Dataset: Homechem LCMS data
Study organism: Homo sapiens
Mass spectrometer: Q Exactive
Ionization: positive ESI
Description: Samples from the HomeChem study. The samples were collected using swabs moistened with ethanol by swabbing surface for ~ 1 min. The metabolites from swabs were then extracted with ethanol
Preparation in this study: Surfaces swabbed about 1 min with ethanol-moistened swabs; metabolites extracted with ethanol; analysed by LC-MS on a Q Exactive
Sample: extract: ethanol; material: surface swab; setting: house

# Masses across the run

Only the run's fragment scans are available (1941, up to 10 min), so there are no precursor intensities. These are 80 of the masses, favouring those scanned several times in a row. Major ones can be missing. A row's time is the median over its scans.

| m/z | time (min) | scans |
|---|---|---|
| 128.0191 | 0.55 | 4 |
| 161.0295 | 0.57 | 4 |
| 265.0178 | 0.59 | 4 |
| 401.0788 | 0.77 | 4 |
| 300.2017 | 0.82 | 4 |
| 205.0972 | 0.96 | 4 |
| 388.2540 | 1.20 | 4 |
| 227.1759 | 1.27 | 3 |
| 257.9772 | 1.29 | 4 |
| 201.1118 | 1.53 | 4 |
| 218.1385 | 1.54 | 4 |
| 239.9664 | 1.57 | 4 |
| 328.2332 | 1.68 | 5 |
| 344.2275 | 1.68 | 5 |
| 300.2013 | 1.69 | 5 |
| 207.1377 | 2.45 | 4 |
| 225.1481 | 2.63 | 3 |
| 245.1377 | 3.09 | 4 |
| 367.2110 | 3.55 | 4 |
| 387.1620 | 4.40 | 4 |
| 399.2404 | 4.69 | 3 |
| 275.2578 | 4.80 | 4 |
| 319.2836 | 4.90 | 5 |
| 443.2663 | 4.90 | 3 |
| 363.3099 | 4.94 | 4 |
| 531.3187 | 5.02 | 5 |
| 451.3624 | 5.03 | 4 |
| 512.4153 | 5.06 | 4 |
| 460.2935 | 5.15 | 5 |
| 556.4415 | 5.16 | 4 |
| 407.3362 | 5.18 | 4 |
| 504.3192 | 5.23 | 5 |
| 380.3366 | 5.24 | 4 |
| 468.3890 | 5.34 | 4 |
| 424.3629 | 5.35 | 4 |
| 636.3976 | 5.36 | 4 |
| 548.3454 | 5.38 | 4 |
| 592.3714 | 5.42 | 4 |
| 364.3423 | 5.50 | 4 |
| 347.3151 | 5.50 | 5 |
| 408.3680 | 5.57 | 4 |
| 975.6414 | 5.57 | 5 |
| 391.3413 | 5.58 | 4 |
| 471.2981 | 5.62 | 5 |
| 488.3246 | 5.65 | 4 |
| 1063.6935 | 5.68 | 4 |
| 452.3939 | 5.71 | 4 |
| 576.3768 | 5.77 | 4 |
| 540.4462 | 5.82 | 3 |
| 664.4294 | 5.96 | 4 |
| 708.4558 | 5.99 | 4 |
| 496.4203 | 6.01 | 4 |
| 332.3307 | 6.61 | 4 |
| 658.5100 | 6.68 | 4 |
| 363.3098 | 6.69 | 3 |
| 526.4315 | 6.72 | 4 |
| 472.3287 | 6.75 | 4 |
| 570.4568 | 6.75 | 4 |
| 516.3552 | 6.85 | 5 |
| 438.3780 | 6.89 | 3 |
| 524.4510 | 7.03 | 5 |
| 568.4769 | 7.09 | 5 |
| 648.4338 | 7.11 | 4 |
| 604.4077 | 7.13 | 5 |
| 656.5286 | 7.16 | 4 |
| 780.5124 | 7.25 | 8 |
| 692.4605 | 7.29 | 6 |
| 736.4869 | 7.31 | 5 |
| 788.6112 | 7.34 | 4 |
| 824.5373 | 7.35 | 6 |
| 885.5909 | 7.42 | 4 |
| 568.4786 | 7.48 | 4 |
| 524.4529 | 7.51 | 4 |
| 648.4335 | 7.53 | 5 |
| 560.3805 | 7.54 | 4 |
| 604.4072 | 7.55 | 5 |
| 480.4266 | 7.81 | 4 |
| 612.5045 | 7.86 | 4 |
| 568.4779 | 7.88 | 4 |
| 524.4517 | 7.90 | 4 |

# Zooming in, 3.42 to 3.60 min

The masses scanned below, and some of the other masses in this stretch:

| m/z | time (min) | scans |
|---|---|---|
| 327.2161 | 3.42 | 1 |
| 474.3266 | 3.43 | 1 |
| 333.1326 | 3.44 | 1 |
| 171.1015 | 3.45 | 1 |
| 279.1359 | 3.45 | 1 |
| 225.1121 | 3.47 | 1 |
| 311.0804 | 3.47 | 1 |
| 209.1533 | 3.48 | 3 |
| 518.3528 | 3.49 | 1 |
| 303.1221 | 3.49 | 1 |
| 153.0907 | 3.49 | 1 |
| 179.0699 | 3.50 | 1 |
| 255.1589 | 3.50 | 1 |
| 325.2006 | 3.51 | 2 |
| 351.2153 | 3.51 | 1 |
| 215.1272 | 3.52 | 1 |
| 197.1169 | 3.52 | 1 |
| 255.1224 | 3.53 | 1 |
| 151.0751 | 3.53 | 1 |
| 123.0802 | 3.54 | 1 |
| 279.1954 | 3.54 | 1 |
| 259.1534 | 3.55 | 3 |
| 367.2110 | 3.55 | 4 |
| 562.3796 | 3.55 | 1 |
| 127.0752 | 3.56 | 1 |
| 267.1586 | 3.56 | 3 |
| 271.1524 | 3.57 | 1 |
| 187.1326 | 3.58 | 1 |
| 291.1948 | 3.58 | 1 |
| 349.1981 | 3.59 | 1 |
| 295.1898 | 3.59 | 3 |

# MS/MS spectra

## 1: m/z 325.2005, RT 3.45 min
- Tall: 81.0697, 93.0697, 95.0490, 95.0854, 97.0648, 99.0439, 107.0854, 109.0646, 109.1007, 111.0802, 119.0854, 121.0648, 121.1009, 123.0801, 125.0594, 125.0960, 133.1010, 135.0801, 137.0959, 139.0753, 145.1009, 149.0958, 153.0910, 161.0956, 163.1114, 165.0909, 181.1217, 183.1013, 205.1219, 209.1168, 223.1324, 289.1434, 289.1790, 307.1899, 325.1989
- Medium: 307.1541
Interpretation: Tentative composition C18H29O5+.
Fragment ions: 325.1989 precursor | 307.1899 C18H27O4+ | 289.1790 C18H25O3+ | 223.1324 C13H19O3+ | 209.1168 C12H17O3+ | 205.1219 C13H17O2+ | 183.1013 C10H15O3+ | 181.1217 C11H17O2+ | 165.0909 C10H13O2+ | 163.1114 C11H15O+ | 161.0956 C11H13O+ | 153.0910 C9H13O2+ | 149.0958 C10H13O+ | 145.1009 C11H13+ | 139.0753 C8H11O2+ | 137.0959 C9H13O+ | 135.0801 C9H11O+ | 125.0960 C8H13O+ | 125.0594 C7H9O2+ | 123.0801 C8H11O+ | 121.1009 C9H13+ | 121.0648 C8H9O+ | 119.0854 C9H11+ | 111.0802 C7H11O+ | 109.1007 C8H13+ | 109.0646 C7H9O+ | 107.0854 C8H11+ | 99.0439 C5H7O2+ | 97.0648 C6H9O+ | 95.0854 C7H11+ | 95.0490 C6H7O+ | 93.0697 C7H9+ | 81.0697 C6H9+

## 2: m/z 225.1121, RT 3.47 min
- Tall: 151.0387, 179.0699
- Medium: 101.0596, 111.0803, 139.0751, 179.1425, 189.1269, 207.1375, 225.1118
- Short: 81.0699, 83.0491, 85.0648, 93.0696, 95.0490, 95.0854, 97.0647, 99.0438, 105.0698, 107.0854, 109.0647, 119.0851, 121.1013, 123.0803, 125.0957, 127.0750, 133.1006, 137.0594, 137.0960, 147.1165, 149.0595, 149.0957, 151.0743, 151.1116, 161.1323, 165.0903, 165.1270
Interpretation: Ion C12H17O4+, likely [M+H]+ of C12H16O4; structure open.
Fragment ions: 225.1118 precursor | 179.0699 C10H11O3+ | 151.1116 C10H15O+ | 151.0743 C9H11O2+ | 151.0387 C8H7O3+ | 149.0595 C9H9O2+ | 139.0751 C8H11O2+ | 127.0750 C7H11O2+ | 111.0803 C7H11O+ | 109.0647 C7H9O+ | 101.0596 C5H9O2+ | 97.0647 C6H9O+ | 83.0491 C5H7O+
Candidates for C12H16O4 [M+H]+, with the chance of each: 5-(diethoxymethyl)-1,3-benzodioxole, CCOC(OCC)c1ccc2c(c1)OCO2, p=35% | something else, p=65%

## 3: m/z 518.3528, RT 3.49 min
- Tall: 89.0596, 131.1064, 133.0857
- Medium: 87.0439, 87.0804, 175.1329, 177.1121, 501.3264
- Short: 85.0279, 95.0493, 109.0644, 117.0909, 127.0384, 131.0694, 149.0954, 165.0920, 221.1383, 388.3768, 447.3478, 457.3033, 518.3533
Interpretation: Ion C23H52NO11+, likely [M+NH4]+ of C23H48O11; structure open. Class: Organooxygen compounds.
Fragment ions: 518.3533 precursor | 501.3264 C23H49O11+ | 177.1121 C8H17O4+ | 175.1329 C9H19O3+ | 131.1064 C7H15O2+ | 89.0596 C4H9O2+ | 87.0804 C5H11O+ | 87.0439 C4H7O2+
Candidates for C23H48O11 [M+NH4]+, with the chance of each: CCCOCCOCCOCCOCCOCCOCCOCCOCCOCCOCCO, p=22% | CC(C)OCCOCCOCCOCCOCCOCCOCCOCCOCCOCCO, p=18% | something else, p=60%

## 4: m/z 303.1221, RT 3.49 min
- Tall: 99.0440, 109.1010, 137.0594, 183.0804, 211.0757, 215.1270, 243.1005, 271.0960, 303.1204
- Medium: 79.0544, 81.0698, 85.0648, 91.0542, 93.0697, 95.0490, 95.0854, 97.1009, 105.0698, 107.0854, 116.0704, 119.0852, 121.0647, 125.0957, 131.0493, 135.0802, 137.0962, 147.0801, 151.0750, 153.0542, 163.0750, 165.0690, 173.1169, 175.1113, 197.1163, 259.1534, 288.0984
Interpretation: Ion formula C17H19O5+; adduct and structure open.
Fragment ions: 303.1204 precursor | 288.0984 C16H16O5+• | 271.0960 C16H15O4+ | 243.1005 C15H15O3+ | 211.0757 C14H11O2+ | 183.0804 C13H11O+ | 175.1113 C12H15O+ | 165.0690 C13H9+ | 163.0750 C10H11O2+ | 153.0542 C8H9O3+ | 151.0750 C9H11O2+ | 147.0801 C10H11O+ | 137.0962 C9H13O+ | 137.0594 C8H9O2+ | 135.0802 C9H11O+ | 131.0493 C9H7O+ | 125.0957 C8H13O+ | 121.0647 C8H9O+ | 119.0852 C9H11+ | 109.1010 C8H13+ | 107.0854 C8H11+ | 105.0698 C8H9+ | 99.0440 C5H7O2+ | 97.1009 C7H13+ | 95.0854 C7H11+ | 95.0490 C6H7O+ | 93.0697 C7H9+ | 91.0542 C7H7+ | 85.0648 C5H9O+ | 81.0698 C6H9+ | 79.0544 C6H7+

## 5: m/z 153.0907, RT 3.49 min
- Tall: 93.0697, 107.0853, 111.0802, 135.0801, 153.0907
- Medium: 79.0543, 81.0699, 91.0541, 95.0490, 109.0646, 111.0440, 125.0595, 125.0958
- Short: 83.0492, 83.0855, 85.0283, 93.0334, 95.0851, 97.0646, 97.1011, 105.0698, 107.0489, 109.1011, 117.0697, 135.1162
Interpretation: Ion formula C9H13O2+; adduct and structure open.
Fragment ions: 153.0907 precursor | 135.0801 C9H11O+ | 125.0958 C8H13O+ | 125.0595 C7H9O2+ | 117.0697 C9H9+ | 111.0802 C7H11O+ | 111.0440 C6H7O2+ | 109.0646 C7H9O+ | 107.0853 C8H11+ | 95.0490 C6H7O+ | 93.0697 C7H9+ | 91.0541 C7H7+ | 81.0699 C6H9+ | 79.0543 C6H7+

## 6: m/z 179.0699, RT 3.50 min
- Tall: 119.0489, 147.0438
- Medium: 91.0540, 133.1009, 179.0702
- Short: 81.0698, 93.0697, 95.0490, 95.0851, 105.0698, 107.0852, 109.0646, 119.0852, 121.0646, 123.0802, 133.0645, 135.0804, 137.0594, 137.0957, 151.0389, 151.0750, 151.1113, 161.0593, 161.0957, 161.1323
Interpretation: Ion formula C10H11O3+; adduct and structure open. May be an in-source fragment.
Fragment ions: 179.0702 precursor | 147.0438 C9H7O2+ | 119.0489 C8H7O+ | 105.0698 C8H9+ | 91.0540 C7H7+

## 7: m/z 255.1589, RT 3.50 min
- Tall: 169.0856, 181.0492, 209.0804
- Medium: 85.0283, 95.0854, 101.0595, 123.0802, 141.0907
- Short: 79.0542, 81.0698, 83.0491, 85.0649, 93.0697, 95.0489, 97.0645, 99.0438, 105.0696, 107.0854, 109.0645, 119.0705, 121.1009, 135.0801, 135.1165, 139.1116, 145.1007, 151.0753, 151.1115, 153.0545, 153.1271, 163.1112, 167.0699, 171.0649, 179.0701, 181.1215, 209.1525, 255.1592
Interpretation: Ion C14H23O4+, likely [M+H]+ of C14H22O4; structure open. Some main peaks are unassigned, so the spectrum may be mixed.

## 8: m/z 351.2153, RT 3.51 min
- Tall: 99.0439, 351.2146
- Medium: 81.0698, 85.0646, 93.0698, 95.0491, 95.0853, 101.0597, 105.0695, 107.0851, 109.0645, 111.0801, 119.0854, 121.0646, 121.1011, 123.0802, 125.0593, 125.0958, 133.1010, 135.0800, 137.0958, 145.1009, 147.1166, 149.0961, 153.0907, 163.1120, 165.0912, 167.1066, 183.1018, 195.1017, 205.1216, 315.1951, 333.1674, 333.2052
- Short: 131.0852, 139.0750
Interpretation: Ion formula C20H31O5+; adduct and structure open.
Fragment ions: 351.2146 precursor | 333.2052 C20H29O4+ | 315.1951 C20H27O3+ | 205.1216 C13H17O2+ | 195.1017 C11H15O3+ | 183.1018 C10H15O3+ | 167.1066 C10H15O2+ | 165.0912 C10H13O2+ | 163.1120 C11H15O+ | 153.0907 C9H13O2+ | 149.0961 C10H13O+ | 147.1166 C11H15+ | 145.1009 C11H13+ | 139.0750 C8H11O2+ | 137.0958 C9H13O+ | 135.0800 C9H11O+ | 131.0852 C10H11+ | 125.0958 C8H13O+ | 125.0593 C7H9O2+ | 123.0802 C8H11O+ | 121.1011 C9H13+ | 121.0646 C8H9O+ | 119.0854 C9H11+ | 111.0801 C7H11O+ | 109.0645 C7H9O+ | 107.0851 C8H11+ | 105.0695 C8H9+ | 101.0597 C5H9O2+ | 99.0439 C5H7O2+ | 95.0853 C7H11+ | 95.0491 C6H7O+ | 93.0698 C7H9+ | 85.0646 C5H9O+ | 81.0698 C6H9+

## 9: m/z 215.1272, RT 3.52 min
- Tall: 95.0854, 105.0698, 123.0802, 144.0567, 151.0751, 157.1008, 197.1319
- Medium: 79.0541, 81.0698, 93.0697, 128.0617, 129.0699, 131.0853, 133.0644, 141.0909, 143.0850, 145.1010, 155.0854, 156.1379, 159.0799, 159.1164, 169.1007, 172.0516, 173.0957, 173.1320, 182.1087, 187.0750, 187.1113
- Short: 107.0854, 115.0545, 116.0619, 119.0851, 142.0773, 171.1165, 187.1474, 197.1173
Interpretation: Ion C11H19O4+, likely [M+H]+ of C11H18O4; structure open.
Fragment ions: 151.0751 C9H11O2+ | 143.0850 C11H11+ | 141.0909 C8H13O2+ | 133.0644 C9H9O+ | 131.0853 C10H11+ | 129.0699 C10H9+ | 123.0802 C8H11O+ | 119.0851 C9H11+ | 115.0545 C9H7+ | 107.0854 C8H11+ | 105.0698 C8H9+ | 95.0854 C7H11+ | 93.0697 C7H9+ | 81.0698 C6H9+ | 79.0541 C6H7+

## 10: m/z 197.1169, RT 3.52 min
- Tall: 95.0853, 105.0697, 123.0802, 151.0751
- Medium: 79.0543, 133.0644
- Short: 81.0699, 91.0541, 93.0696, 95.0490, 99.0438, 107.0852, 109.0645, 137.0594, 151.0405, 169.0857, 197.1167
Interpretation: Comes out with scan 9, and together they fit one molecule, C11H18O4, as [M+H]+ there and [M+H-H2O]+ here. So this ion is probably C11H17O3+.
Fragment ions: 197.1167 precursor | 151.0751 C9H11O2+ | 133.0644 C9H9O+ | 123.0802 C8H11O+ | 105.0697 C8H9+ | 95.0853 C7H11+ | 79.0543 C6H7+

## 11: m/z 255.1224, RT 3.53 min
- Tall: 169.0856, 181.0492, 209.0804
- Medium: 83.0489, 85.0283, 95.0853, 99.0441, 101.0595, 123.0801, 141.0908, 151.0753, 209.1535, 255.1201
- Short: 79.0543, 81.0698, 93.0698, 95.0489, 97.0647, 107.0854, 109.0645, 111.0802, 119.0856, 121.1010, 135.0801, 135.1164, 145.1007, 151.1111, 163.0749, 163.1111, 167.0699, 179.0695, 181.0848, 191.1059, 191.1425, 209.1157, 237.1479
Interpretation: Ion formula C13H19O5+; adduct and structure open.
Fragment ions: 255.1201 precursor | 209.0804 C11H13O4+ | 181.0492 C9H9O4+ | 169.0856 C9H13O3+ | 151.0753 C9H11O2+ | 141.0908 C8H13O2+ | 123.0801 C8H11O+ | 121.1010 C9H13+ | 109.0645 C7H9O+ | 107.0854 C8H11+ | 101.0595 C5H9O2+ | 99.0441 C5H7O2+ | 97.0647 C6H9O+ | 95.0853 C7H11+ | 93.0698 C7H9+ | 85.0283 C4H5O2+ | 83.0489 C5H7O+ | 81.0698 C6H9+

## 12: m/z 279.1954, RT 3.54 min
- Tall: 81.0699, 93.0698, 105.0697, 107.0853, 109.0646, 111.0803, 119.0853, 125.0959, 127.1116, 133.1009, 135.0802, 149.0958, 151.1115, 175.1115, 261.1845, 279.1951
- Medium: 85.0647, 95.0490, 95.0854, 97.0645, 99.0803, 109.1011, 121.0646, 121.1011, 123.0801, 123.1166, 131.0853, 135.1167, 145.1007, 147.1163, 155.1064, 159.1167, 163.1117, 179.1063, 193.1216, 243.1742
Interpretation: Ion formula C17H27O3+; adduct and structure open.
Fragment ions: 279.1951 precursor | 261.1845 C17H25O2+ | 243.1742 C17H23O+ | 193.1216 C12H17O2+ | 179.1063 C11H15O2+ | 175.1115 C12H15O+ | 163.1117 C11H15O+ | 159.1167 C12H15+ | 155.1064 C9H15O2+ | 151.1115 C10H15O+ | 149.0958 C10H13O+ | 147.1163 C11H15+ | 145.1007 C11H13+ | 135.1167 C10H15+ | 135.0802 C9H11O+ | 131.0853 C10H11+ | 127.1116 C8H15O+ | 125.0959 C8H13O+ | 123.1166 C9H15+ | 123.0801 C8H11O+ | 121.1011 C9H13+ | 121.0646 C8H9O+ | 119.0853 C9H11+ | 111.0803 C7H11O+ | 109.1011 C8H13+ | 109.0646 C7H9O+ | 107.0853 C8H11+ | 105.0697 C8H9+ | 99.0803 C6H11O+ | 97.0645 C6H9O+ | 95.0854 C7H11+ | 95.0490 C6H7O+ | 93.0698 C7H9+ | 85.0647 C5H9O+ | 81.0699 C6H9+

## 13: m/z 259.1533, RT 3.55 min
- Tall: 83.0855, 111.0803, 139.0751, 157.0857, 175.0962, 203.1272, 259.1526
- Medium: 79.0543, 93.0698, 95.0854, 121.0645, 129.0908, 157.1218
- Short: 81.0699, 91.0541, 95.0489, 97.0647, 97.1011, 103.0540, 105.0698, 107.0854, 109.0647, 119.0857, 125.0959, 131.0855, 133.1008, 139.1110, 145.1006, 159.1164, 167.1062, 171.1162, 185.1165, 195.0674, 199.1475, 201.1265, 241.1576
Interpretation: Ion C13H23O5+, likely [M+H]+ of C13H22O5; structure open.
Fragment ions: 259.1526 precursor | 203.1272 C10H19O4+ | 175.0962 C8H15O4+ | 157.1218 C9H17O2+ | 157.0857 C8H13O3+ | 139.0751 C8H11O2+ | 129.0908 C7H13O2+ | 121.0645 C8H9O+ | 111.0803 C7H11O+ | 97.0647 C6H9O+ | 95.0854 C7H11+ | 93.0698 C7H9+ | 83.0855 C6H11+ | 79.0543 C6H7+

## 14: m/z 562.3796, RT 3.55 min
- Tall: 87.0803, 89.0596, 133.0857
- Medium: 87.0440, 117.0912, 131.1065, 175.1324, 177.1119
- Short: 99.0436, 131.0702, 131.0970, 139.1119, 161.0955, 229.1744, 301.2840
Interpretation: Ion C25H56NO12+, likely [M+NH4]+ of C25H52O12; structure open.
Fragment ions: 177.1119 C8H17O4+ | 175.1324 C9H19O3+ | 131.1065 C7H15O2+ | 117.0912 C6H13O2+ | 89.0596 C4H9O2+ | 87.0803 C5H11O+ | 87.0440 C4H7O2+
Candidates for C25H52O12 [M+NH4]+, with the chance of each: CCCOCCOCCOCCOCCOCCOCCOCCOCCOCCOCCOCCO, p=43% | CC(C)OCCOCCOCCOCCOCCOCCOCCOCCOCCOCCOCCO, p=24% | something else, p=33%

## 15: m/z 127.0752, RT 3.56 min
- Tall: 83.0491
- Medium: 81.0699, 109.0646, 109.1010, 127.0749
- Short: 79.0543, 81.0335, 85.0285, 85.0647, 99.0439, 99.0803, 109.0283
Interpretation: Ion formula C7H11O2+; adduct and structure open.
Fragment ions: 127.0749 precursor | 109.0646 C7H9O+ | 99.0803 C6H11O+ | 83.0491 C5H7O+ | 81.0699 C6H9+ | 79.0543 C6H7+

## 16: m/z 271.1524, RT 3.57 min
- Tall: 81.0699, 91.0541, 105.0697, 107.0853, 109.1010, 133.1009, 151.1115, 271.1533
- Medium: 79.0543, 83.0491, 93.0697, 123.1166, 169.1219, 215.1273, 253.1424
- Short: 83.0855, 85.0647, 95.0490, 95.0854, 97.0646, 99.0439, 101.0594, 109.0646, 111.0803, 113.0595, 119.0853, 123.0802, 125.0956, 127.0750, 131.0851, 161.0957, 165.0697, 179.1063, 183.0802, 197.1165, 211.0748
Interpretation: Ion formula C14H23O5+; adduct and structure open.
Fragment ions: 271.1533 precursor | 253.1424 C14H21O4+ | 215.1273 C11H19O4+ | 169.1219 C10H17O2+ | 151.1115 C10H15O+ | 127.0750 C7H11O2+ | 123.1166 C9H15+ | 109.1010 C8H13+ | 109.0646 C7H9O+ | 107.0853 C8H11+ | 105.0697 C8H9+ | 93.0697 C7H9+ | 91.0541 C7H7+ | 85.0647 C5H9O+ | 83.0491 C5H7O+ | 81.0699 C6H9+ | 79.0543 C6H7+

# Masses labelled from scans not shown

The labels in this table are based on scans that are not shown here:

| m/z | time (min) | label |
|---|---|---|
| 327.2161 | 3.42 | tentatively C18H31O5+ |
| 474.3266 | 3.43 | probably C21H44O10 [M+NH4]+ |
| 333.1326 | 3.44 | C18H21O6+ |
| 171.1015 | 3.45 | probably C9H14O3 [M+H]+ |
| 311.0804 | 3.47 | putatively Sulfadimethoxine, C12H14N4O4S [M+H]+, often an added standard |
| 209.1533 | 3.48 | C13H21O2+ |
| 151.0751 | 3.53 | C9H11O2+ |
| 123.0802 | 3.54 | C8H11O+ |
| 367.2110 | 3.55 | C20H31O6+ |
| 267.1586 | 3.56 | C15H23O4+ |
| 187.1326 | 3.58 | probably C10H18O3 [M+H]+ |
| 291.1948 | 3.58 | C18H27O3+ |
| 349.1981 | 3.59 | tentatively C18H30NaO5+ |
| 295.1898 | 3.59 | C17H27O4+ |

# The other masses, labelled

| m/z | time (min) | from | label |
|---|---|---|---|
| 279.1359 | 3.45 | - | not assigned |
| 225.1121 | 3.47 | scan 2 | probably C12H16O4 [M+H]+ |
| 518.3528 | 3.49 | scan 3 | probably C23H48O11 [M+NH4]+ |
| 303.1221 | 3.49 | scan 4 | C17H19O5+ |
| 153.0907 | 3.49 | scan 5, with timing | probably [M+H-H2O]+ of the molecule that gives 171.1015 (C9H14O3) |
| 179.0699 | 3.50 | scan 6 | C10H11O3+ |
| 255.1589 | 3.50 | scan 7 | probably C14H22O4 [M+H]+ (the spectrum may be mixed) |
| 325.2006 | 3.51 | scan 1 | tentatively C18H29O5+ |
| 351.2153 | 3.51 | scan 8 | C20H31O5+ |
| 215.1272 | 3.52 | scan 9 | probably C11H18O4 [M+H]+ |
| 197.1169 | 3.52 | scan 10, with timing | probably [M+H-H2O]+ of the molecule that gives 215.1272 (C11H18O4) |
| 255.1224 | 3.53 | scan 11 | C13H19O5+ |
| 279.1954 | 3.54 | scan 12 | C17H27O3+ |
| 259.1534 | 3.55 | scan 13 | probably C13H22O5 [M+H]+ |
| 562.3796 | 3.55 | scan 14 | probably C25H52O12 [M+NH4]+ |
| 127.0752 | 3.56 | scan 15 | C7H11O2+ |
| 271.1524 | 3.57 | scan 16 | C14H23O5+ |

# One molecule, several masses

- At 3.45 min, 2 masses probably come from one molecule, C9H14O3: 171.1015 [M+H]+ and 153.0907 [M+H-H2O]+.
- At 3.52 min, 2 masses probably come from one molecule, C11H18O4: 215.1272 [M+H]+ and 197.1169 [M+H-H2O]+.